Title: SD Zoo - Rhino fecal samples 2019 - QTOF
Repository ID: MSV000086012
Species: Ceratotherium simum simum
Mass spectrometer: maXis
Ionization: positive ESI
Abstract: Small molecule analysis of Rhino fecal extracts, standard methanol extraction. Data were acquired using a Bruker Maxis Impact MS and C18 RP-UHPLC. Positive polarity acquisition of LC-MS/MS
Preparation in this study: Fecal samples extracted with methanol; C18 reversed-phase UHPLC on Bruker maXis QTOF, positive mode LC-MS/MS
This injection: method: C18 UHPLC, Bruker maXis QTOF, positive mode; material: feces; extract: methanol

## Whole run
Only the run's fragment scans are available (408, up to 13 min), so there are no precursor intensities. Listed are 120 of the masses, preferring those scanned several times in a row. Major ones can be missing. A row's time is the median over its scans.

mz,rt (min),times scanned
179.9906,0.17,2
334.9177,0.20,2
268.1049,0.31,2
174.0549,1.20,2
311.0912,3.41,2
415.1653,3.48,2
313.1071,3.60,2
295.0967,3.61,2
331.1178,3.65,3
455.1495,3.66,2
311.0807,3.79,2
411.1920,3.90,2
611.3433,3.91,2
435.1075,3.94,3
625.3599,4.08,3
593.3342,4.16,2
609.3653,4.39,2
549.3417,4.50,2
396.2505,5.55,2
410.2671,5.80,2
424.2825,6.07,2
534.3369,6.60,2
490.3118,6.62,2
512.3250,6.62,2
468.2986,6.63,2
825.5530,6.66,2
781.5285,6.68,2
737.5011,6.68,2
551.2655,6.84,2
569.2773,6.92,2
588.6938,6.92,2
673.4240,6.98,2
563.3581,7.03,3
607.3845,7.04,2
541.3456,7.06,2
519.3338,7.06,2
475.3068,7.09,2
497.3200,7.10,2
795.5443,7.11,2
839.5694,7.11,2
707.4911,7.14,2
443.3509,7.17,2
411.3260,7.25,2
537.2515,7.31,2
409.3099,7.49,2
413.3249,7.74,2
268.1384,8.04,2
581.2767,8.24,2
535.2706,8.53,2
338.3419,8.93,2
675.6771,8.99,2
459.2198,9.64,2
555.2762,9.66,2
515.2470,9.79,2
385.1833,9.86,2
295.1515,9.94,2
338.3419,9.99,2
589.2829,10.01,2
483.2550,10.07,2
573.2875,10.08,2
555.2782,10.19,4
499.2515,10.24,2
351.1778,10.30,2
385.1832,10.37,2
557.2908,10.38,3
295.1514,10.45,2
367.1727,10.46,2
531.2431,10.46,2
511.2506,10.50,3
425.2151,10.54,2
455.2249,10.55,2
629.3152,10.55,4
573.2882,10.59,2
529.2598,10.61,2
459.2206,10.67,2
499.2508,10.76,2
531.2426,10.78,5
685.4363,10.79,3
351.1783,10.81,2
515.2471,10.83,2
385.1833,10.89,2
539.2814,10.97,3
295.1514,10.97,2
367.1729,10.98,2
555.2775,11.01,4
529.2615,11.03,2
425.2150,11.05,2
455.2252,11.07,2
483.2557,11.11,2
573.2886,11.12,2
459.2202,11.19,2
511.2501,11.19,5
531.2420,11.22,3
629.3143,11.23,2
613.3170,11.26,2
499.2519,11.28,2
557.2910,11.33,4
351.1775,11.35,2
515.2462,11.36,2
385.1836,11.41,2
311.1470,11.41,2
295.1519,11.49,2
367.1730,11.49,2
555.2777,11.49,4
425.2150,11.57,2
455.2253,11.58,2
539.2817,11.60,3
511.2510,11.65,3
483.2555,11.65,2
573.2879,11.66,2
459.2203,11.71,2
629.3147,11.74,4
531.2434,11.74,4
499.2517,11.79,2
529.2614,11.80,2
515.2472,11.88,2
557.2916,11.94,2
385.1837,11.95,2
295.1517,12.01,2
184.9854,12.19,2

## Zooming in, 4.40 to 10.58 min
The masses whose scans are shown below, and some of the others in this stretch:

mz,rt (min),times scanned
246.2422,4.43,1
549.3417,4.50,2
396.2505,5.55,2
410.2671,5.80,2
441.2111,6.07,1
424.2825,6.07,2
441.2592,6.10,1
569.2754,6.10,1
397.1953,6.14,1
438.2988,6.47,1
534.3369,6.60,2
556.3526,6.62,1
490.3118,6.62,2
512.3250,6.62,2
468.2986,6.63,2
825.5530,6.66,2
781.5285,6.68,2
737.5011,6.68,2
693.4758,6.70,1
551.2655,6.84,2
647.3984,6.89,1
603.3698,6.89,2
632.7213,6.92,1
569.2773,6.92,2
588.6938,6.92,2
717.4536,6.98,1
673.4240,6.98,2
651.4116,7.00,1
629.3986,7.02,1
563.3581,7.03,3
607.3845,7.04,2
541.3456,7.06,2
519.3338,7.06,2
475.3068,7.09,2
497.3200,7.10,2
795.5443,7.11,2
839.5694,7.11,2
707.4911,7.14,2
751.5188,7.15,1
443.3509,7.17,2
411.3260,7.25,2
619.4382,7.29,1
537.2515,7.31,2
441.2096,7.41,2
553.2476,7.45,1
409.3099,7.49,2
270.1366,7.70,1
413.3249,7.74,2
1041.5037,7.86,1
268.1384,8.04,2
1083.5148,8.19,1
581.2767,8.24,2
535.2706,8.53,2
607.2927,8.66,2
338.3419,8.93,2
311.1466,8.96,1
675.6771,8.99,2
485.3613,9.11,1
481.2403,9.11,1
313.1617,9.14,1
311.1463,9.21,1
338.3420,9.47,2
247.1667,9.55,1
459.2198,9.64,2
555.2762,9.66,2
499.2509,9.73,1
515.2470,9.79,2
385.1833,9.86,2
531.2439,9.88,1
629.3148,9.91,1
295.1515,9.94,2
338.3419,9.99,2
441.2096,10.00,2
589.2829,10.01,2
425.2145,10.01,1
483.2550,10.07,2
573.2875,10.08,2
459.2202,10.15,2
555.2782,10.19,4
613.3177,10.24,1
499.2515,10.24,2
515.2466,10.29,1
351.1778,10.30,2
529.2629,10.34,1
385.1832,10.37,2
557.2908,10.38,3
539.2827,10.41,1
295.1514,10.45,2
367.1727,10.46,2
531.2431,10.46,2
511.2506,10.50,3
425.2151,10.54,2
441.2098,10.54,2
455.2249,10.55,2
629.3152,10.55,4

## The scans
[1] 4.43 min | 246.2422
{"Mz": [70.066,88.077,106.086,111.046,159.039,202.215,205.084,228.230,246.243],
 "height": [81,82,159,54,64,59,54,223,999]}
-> Ion formula probably C14H32NO2+. This scan alone may not settle the call.

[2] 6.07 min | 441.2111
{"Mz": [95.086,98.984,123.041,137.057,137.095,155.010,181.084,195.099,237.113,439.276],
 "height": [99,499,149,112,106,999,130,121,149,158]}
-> Small ions: 95.086 C7H11+. Formula: undetermined. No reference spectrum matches.

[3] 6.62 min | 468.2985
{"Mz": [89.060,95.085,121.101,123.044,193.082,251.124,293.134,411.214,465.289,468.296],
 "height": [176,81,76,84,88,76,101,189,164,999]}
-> Small ions: 121.101 C9H13+, 95.085 C7H11+, 89.060 C4H9O2+. Formula: undetermined. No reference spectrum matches.

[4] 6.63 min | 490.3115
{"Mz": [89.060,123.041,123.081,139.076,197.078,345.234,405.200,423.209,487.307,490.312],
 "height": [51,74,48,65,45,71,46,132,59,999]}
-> Small ions: 89.060 C4H9O2+. Formula: undetermined. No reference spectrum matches.

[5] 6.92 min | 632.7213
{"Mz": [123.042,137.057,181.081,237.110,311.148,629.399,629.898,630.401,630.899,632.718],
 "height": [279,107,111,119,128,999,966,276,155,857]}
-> Formula: undetermined. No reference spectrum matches.

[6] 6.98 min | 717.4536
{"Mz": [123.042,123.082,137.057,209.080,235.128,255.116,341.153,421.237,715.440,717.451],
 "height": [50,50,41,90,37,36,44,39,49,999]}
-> Small ions: 123.082 C8H11O+. Formula: undetermined. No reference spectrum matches.

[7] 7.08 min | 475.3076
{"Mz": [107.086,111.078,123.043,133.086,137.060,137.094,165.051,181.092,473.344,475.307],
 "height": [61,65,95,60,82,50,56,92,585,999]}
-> Small ions: 107.086 C8H11+. Formula: undetermined. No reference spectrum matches.

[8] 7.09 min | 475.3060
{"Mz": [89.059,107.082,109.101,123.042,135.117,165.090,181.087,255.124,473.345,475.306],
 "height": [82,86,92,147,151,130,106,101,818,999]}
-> Small ions: 135.117 C10H15+, 89.059 C4H9O2+. Formula: undetermined. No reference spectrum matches.

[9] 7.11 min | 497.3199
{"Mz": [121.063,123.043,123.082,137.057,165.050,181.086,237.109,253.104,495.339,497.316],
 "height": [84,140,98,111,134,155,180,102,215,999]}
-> Small ions: 123.082 C8H11O+. Formula: undetermined. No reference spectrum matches.

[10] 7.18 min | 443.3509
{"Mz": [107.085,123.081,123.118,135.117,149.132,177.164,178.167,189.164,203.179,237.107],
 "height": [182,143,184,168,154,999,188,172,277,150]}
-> Ion C29H47O3+, likely [M+H]+ of C29H46O3; structure open.
Assigned peaks:
  203.179 = C15H23+
  189.164 = C14H21+
  177.164 = C13H21+
  149.132 = C11H17+
  135.117 = C10H15+
  123.118 = C9H15+
  123.081 = C8H11O+
  107.085 = C8H11+

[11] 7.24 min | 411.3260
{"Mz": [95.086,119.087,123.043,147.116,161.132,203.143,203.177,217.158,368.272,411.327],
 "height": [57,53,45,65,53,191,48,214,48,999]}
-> Ion formula probably C28H43O2+.
Assigned peaks:
  411.327 = C28H43O2+ (precursor)
  217.158 = C15H21O+
  203.143 = C14H19O+
  161.132 = C12H17+
  147.116 = C11H15+
  119.087 = C9H11+
  95.086 = C7H11+

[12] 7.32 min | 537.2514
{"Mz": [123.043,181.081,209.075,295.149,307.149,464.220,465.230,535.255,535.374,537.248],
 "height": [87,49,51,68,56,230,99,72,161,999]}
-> Ion C32H33N4O4+, likely [M+H]+ of C32H32N4O4; structure open. This scan alone may not settle the call.
Assigned peaks:
  537.248 = C32H33N4O4+ (precursor)
  465.230 = C29H29N4O2+ (loss of C3H4O2)
  464.220 = C31H30NO3+ (loss of CH3N3O)
  307.149 = C24H19+
Ranked candidates for C32H32N4O4 [M+H]+:
  C=Cc1c(C)c2cc3nc(cc4[nH]c(cc5nc(cc1[nH]2)C(C)=C5CC)c(C)c4C(=O)O)C(CCC(=O)O)=C3C 8%
  CCC1=C(C)C2=CC3=NC(=CC4=NC(=CC5=NC(=CC1=N2)C(C)=C5)C(C)=C4CCC(=O)O)C(CCC(=O)O)=C3C 4%
  something else 88%

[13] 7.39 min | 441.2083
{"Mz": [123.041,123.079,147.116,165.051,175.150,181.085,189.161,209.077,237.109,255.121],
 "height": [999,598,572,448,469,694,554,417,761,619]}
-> Ion formula probably C22H33O9+. This scan alone may not settle the call. Some main peaks are unassigned, so the spectrum may be mixed.

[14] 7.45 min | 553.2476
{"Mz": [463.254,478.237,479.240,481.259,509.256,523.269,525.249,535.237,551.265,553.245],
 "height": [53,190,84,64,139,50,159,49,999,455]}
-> Ion formula probably C32H33N4O5+. This scan alone may not settle the call.

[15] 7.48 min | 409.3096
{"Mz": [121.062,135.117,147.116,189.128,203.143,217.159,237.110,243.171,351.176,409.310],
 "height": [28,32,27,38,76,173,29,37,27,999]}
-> Ion C28H41O2+, likely [M+H]+ of C28H40O2; structure open. This scan alone may not settle the call.
Assigned peaks:
  409.310 = C28H41O2+ (precursor)
  217.159 = C15H21O+
  203.143 = C14H19O+
  189.128 = C13H17O+
  135.117 = C10H15+
Ranked candidates for C28H40O2 [M+H]+:
  CC1CC(=O)CC2(C)C1CCC1(C)C2CC=C2C3=C(CCC(C)(C)C3=O)CCC21C 16%
  CC1(C)CC(=O)C2=C(C1)C1=CCC3C(C)(CCC4C(C)(C)C(=O)CCC43C)C1CC2 9%
  something else 75%

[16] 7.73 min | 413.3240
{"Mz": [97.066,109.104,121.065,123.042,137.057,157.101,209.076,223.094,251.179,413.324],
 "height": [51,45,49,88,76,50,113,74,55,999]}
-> Small ions: 157.101 C12H13+, 97.066 C6H9O+. Formula: undetermined. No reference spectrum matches.

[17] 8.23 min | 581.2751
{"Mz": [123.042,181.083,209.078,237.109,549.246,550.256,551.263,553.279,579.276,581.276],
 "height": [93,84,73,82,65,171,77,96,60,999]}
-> Losses from the precursor: CO to 553.279, CH2O to 551.263, CH4O to 549.246. Formula: undetermined. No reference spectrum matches.

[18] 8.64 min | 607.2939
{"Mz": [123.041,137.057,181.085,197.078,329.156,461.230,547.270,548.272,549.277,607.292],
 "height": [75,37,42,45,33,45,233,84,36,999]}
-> Ion formula probably C36H39N4O5+. This scan alone may not settle the call.
Assigned peaks:
  547.270 = C34H35N4O3+ (loss of C2H4O2)
  461.230 = C29H33O5+
  329.156 = C23H21O2+

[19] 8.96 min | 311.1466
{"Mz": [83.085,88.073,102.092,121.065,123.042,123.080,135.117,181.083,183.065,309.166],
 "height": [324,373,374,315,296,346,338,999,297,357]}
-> Ion formula probably C14H24NaO6+. This scan alone may not settle the call.
Assigned peaks:
  135.117 = C10H15+
  123.080 = C8H11O+
  83.085 = C6H11+

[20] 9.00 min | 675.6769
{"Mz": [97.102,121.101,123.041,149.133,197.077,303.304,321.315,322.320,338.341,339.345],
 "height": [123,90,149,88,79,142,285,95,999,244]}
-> Ion formula probably C44H87N2O2+. This scan alone may not settle the call.
Assigned peaks:
  338.341 = C22H44NO+
  321.315 = C22H41O+
  303.304 = C22H39+
  149.133 = C11H17+
  121.101 = C9H13+
  97.102 = C7H13+

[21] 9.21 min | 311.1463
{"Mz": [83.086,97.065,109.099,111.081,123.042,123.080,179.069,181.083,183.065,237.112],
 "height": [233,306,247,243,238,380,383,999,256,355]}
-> Ion formula probably C14H24NaO6+. This scan alone may not settle the call.
Assigned peaks:
  123.080 = C8H11O+
  111.081 = C7H11O+
  97.065 = C6H9O+
  83.086 = C6H11+

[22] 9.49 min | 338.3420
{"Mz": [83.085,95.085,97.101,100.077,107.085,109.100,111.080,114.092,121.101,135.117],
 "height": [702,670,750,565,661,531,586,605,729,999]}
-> Ion C22H44NO+, likely [M+H]+ of C22H43NO; structure open.
Assigned peaks:
  135.117 = C10H15+
  121.101 = C9H13+
  114.092 = C6H12NO+
  111.080 = C7H11O+
  109.100 = C8H13+
  107.085 = C8H11+
  100.077 = C5H10NO+
  97.101 = C7H13+
  95.085 = C7H11+
  83.085 = C6H11+

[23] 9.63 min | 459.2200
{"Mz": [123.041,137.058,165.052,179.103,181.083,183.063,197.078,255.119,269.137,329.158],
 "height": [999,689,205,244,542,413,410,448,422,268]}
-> Ion formula probably C20H36NaO10+. This ion alone may not settle the call.
Assigned peaks:
  179.103 = C9H16NaO2+
  165.052 = C7H10NaO3+

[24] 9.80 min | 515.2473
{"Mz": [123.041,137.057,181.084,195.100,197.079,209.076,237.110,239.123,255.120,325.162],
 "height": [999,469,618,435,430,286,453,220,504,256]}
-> Ion formula probably C23H40NaO11+. This scan alone may not settle the call.

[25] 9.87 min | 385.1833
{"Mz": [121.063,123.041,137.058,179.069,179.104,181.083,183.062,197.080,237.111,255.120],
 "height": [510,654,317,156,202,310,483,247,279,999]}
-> Ion formula probably C17H30NaO8+.
Assigned peaks:
  179.104 = C9H16NaO2+

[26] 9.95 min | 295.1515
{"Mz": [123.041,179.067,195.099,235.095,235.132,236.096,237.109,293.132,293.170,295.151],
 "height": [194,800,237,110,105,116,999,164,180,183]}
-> Ion formula probably C14H24NaO5+.
Assigned peaks:
  235.095 = C11H16NaO4+ (loss of C3H8O)
Ranked candidates for C14H24O5 [M+Na]+:
  1,2-bis[(4S)-2,2-dimethyl-1,3-dioxolan-4-yl]but-3-en-2-ol, C=CC(O)(CC1COC(C)(C)O1)C1COC(C)(C)O1 16%
  something else 84%

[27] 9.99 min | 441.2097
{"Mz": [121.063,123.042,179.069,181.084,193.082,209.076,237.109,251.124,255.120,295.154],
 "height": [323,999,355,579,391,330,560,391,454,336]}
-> Ion C20H34NaO9+, likely [M+Na]+ of C20H34O9; structure open. This scan alone may not settle the call.
Assigned peaks:
  251.124 = C12H20NaO4+

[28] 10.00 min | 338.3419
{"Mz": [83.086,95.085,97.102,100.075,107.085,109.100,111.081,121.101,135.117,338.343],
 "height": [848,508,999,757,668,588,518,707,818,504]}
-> Ion C22H44NO+, likely [M+H]+ of C22H43NO; structure open. Class: Fatty Acyls.
Assigned peaks:
  338.343 = C22H44NO+ (precursor)
  135.117 = C10H15+
  121.101 = C9H13+
  111.081 = C7H11O+
  109.100 = C8H13+
  107.085 = C8H11+
  100.075 = C5H10NO+
  97.102 = C7H13+
  95.085 = C7H11+
  83.086 = C6H11+

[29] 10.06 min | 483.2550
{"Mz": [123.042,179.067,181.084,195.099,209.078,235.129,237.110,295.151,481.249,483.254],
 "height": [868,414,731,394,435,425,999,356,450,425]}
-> Ion formula probably C23H40NaO9+. This scan alone may not settle the call.

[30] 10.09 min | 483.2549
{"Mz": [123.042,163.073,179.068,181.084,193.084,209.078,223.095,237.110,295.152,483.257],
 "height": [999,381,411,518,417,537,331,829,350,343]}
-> Ion formula probably C23H40NaO9+. This scan alone may not settle the call.
Assigned peaks:
  483.257 = C23H40NaO9+ (precursor)
  223.095 = C10H16NaO4+
  163.073 = C8H12NaO2+

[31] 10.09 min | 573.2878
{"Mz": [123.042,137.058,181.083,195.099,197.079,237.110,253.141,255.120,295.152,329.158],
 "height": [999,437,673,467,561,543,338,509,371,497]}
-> Formula candidates: C26H46NaO12+ 0.11. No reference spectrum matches.

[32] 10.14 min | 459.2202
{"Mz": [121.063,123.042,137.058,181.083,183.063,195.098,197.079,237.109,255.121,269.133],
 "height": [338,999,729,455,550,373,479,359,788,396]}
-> Ion formula probably C20H36NaO10+. This ion alone may not settle the call.

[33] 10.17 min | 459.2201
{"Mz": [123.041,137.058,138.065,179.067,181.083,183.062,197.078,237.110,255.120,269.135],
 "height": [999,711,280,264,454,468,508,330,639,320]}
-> Ion formula probably C20H36NaO10+. This ion alone may not settle the call.
Assigned peaks:
  269.135 = C12H22NaO5+

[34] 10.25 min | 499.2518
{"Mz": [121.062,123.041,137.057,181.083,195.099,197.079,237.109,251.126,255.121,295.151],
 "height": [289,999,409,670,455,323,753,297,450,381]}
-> Formula candidates: C23H40NaO10+ 0.13. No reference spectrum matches.

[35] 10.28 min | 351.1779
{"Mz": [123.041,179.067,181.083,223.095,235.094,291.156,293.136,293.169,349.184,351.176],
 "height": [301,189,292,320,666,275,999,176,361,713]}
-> Ion C17H28NaO6+, likely [M+Na]+ of C17H28O6; structure open. This scan alone may not settle the call.
Assigned peaks:
  351.176 = C17H28NaO6+ (precursor)
  293.136 = C14H22NaO5+ (loss of C3H6O)
  291.156 = C15H24NaO4+ (loss of C2H4O2)
  235.094 = C11H16NaO4+

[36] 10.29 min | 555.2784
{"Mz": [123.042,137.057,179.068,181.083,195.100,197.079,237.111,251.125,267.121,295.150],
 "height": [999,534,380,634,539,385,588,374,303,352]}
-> Formula candidates: C26H44NaO11+ 0.13. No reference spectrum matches.

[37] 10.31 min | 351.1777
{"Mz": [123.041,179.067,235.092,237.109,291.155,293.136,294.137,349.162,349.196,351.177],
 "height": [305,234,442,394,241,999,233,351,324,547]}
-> Ion C17H28NaO6+, likely [M+Na]+ of C17H28O6; structure open.
Assigned peaks:
  351.177 = C17H28NaO6+ (precursor)
  293.136 = C14H22NaO5+ (loss of C3H6O)
  291.155 = C15H24NaO4+ (loss of C2H4O2)
  235.092 = C11H16NaO4+

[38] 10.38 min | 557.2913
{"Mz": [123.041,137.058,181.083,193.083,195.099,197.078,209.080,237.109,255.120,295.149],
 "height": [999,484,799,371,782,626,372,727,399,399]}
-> Formula candidates: C26H46NaO11+ 0.09. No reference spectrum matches.

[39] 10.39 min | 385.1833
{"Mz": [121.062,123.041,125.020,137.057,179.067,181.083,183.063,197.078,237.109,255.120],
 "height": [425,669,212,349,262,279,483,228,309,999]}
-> Ion formula probably C17H30NaO8+.
Assigned peaks:
  125.020 = C4H6NaO3+

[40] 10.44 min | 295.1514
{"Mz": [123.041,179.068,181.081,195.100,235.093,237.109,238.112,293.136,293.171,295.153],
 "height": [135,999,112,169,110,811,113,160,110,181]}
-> Ion formula probably C14H24NaO5+.
Assigned peaks:
  235.093 = C11H16NaO4+ (loss of C3H8O)
Ranked candidates for C14H24O5 [M+Na]+:
  1,2-bis[(4S)-2,2-dimethyl-1,3-dioxolan-4-yl]but-3-en-2-ol, C=CC(O)(CC1COC(C)(C)O1)C1COC(C)(C)O1 16%
  something else 84%

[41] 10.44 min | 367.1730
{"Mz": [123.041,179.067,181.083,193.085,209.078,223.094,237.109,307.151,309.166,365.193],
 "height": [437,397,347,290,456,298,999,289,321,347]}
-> Ion C17H28NaO7+, likely [M+Na]+ of C17H28O7; structure open. This scan alone may not settle the call.
Assigned peaks:
  309.166 = C15H26NaO5+ (loss of C2H2O2)
  307.151 = C15H24NaO5+ (loss of C2H4O2)
  223.094 = C10H16NaO4+

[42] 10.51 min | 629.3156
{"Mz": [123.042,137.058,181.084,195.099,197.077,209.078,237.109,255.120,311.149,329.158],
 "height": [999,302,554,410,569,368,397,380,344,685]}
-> Formula candidates: C29H50NaO13+ 0.13. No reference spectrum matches.

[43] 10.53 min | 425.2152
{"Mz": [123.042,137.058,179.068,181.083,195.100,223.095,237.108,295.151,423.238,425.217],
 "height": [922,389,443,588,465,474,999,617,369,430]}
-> Ion C20H34NaO8+, likely [M+Na]+ of C20H34O8; structure open.
Assigned peaks:
  425.217 = C20H34NaO8+ (precursor)
  223.095 = C10H16NaO4+

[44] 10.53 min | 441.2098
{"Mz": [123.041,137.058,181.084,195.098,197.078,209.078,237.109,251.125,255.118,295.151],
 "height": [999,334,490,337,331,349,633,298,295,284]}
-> Ion C20H34NaO9+, likely [M+Na]+ of C20H34O9; structure open. This scan alone may not settle the call.
Assigned peaks:
  251.125 = C12H20NaO4+

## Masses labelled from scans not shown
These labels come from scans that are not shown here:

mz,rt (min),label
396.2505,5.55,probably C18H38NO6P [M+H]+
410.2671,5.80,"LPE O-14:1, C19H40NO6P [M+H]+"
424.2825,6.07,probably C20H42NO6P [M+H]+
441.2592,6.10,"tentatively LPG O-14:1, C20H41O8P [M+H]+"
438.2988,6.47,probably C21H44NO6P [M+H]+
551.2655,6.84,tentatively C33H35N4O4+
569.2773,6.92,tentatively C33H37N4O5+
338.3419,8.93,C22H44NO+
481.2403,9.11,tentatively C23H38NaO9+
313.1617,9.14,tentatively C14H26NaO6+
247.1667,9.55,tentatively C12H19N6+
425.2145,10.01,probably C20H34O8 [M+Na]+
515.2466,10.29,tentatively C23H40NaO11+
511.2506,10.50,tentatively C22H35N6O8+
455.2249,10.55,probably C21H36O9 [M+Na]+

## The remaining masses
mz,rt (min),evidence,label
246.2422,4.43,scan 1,tentatively C14H32NO2+
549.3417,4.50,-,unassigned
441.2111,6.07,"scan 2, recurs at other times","unassigned (perhaps background, or a peak's tail)"
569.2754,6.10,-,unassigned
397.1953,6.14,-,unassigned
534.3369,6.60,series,"probably an ethoxylated polymer, in a series 44.026 Da apart in neutral mass"
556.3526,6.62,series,"probably an ethoxylated polymer, in a series 44.026 Da apart in neutral mass"
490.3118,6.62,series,"probably an ethoxylated polymer, in a series 44.026 Da apart in neutral mass"
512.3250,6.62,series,"probably an ethoxylated polymer, in a series 44.026 Da apart in neutral mass"
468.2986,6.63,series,"probably an ethoxylated polymer, in a series 44.026 Da apart in neutral mass"
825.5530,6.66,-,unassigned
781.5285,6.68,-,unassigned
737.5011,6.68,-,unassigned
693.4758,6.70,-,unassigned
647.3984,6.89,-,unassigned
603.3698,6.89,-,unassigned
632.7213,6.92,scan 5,unassigned
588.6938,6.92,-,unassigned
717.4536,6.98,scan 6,unassigned
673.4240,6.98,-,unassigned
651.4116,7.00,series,"probably an ethoxylated polymer, in a series 44.026 Da apart in neutral mass"
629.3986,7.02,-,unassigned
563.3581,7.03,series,"probably an ethoxylated polymer, in a series 44.026 Da apart in neutral mass"
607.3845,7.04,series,"probably an ethoxylated polymer, in a series 44.026 Da apart in neutral mass"
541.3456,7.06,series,"probably an ethoxylated polymer, in a series 44.026 Da apart in neutral mass"
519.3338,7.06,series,"probably an ethoxylated polymer, in a series 44.026 Da apart in neutral mass"
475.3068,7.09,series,"probably an ethoxylated polymer, in a series 44.026 Da apart in neutral mass"
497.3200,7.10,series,"probably an ethoxylated polymer, in a series 44.026 Da apart in neutral mass"
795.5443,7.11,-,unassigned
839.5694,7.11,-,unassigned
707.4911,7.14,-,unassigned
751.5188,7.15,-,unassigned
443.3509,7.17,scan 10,probably C29H46O3 [M+H]+
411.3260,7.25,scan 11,tentatively C28H43O2+
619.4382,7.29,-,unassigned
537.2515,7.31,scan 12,probably C32H32N4O4 [M+H]+
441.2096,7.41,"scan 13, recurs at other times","tentatively C22H33O9+ (the spectrum may be mixed) (perhaps background, or a peak's tail)"
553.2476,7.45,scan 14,tentatively C32H33N4O5+
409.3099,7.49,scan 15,probably C28H40O2 [M+H]+
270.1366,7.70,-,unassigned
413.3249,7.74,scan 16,unassigned
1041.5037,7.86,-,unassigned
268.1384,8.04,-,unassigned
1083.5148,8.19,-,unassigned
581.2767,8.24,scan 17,unassigned
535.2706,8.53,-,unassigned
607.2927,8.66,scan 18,tentatively C36H39N4O5+
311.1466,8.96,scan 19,tentatively C14H24NaO6+
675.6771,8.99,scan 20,tentatively C44H87N2O2+
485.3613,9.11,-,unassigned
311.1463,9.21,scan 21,tentatively C14H24NaO6+
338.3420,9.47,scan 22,probably C22H43NO [M+H]+
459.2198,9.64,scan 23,tentatively C20H36NaO10+
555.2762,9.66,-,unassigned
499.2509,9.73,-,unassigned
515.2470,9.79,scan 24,tentatively C23H40NaO11+
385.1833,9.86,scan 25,tentatively C17H30NaO8+
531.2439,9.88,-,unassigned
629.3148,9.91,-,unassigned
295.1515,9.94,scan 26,tentatively C14H24NaO5+
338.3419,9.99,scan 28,probably C22H43NO [M+H]+
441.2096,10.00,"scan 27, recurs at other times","probably C20H34O9 [M+Na]+ (perhaps background, or a peak's tail)"
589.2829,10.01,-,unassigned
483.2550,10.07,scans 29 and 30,tentatively C23H40NaO9+
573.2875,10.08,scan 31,unassigned
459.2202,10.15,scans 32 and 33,tentatively C20H36NaO10+
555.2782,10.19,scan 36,unassigned
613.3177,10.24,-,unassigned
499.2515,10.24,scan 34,unassigned
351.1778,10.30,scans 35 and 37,probably C17H28O6 [M+Na]+
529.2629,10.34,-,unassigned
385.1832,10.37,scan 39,tentatively C17H30NaO8+
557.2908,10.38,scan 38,unassigned
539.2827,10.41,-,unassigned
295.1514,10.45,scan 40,tentatively C14H24NaO5+
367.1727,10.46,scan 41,probably C17H28O7 [M+Na]+
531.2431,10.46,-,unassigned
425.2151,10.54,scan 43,probably C20H34O8 [M+Na]+
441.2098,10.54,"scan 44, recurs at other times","probably C20H34O9 [M+Na]+ (perhaps background, or a peak's tail)"
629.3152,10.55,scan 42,unassigned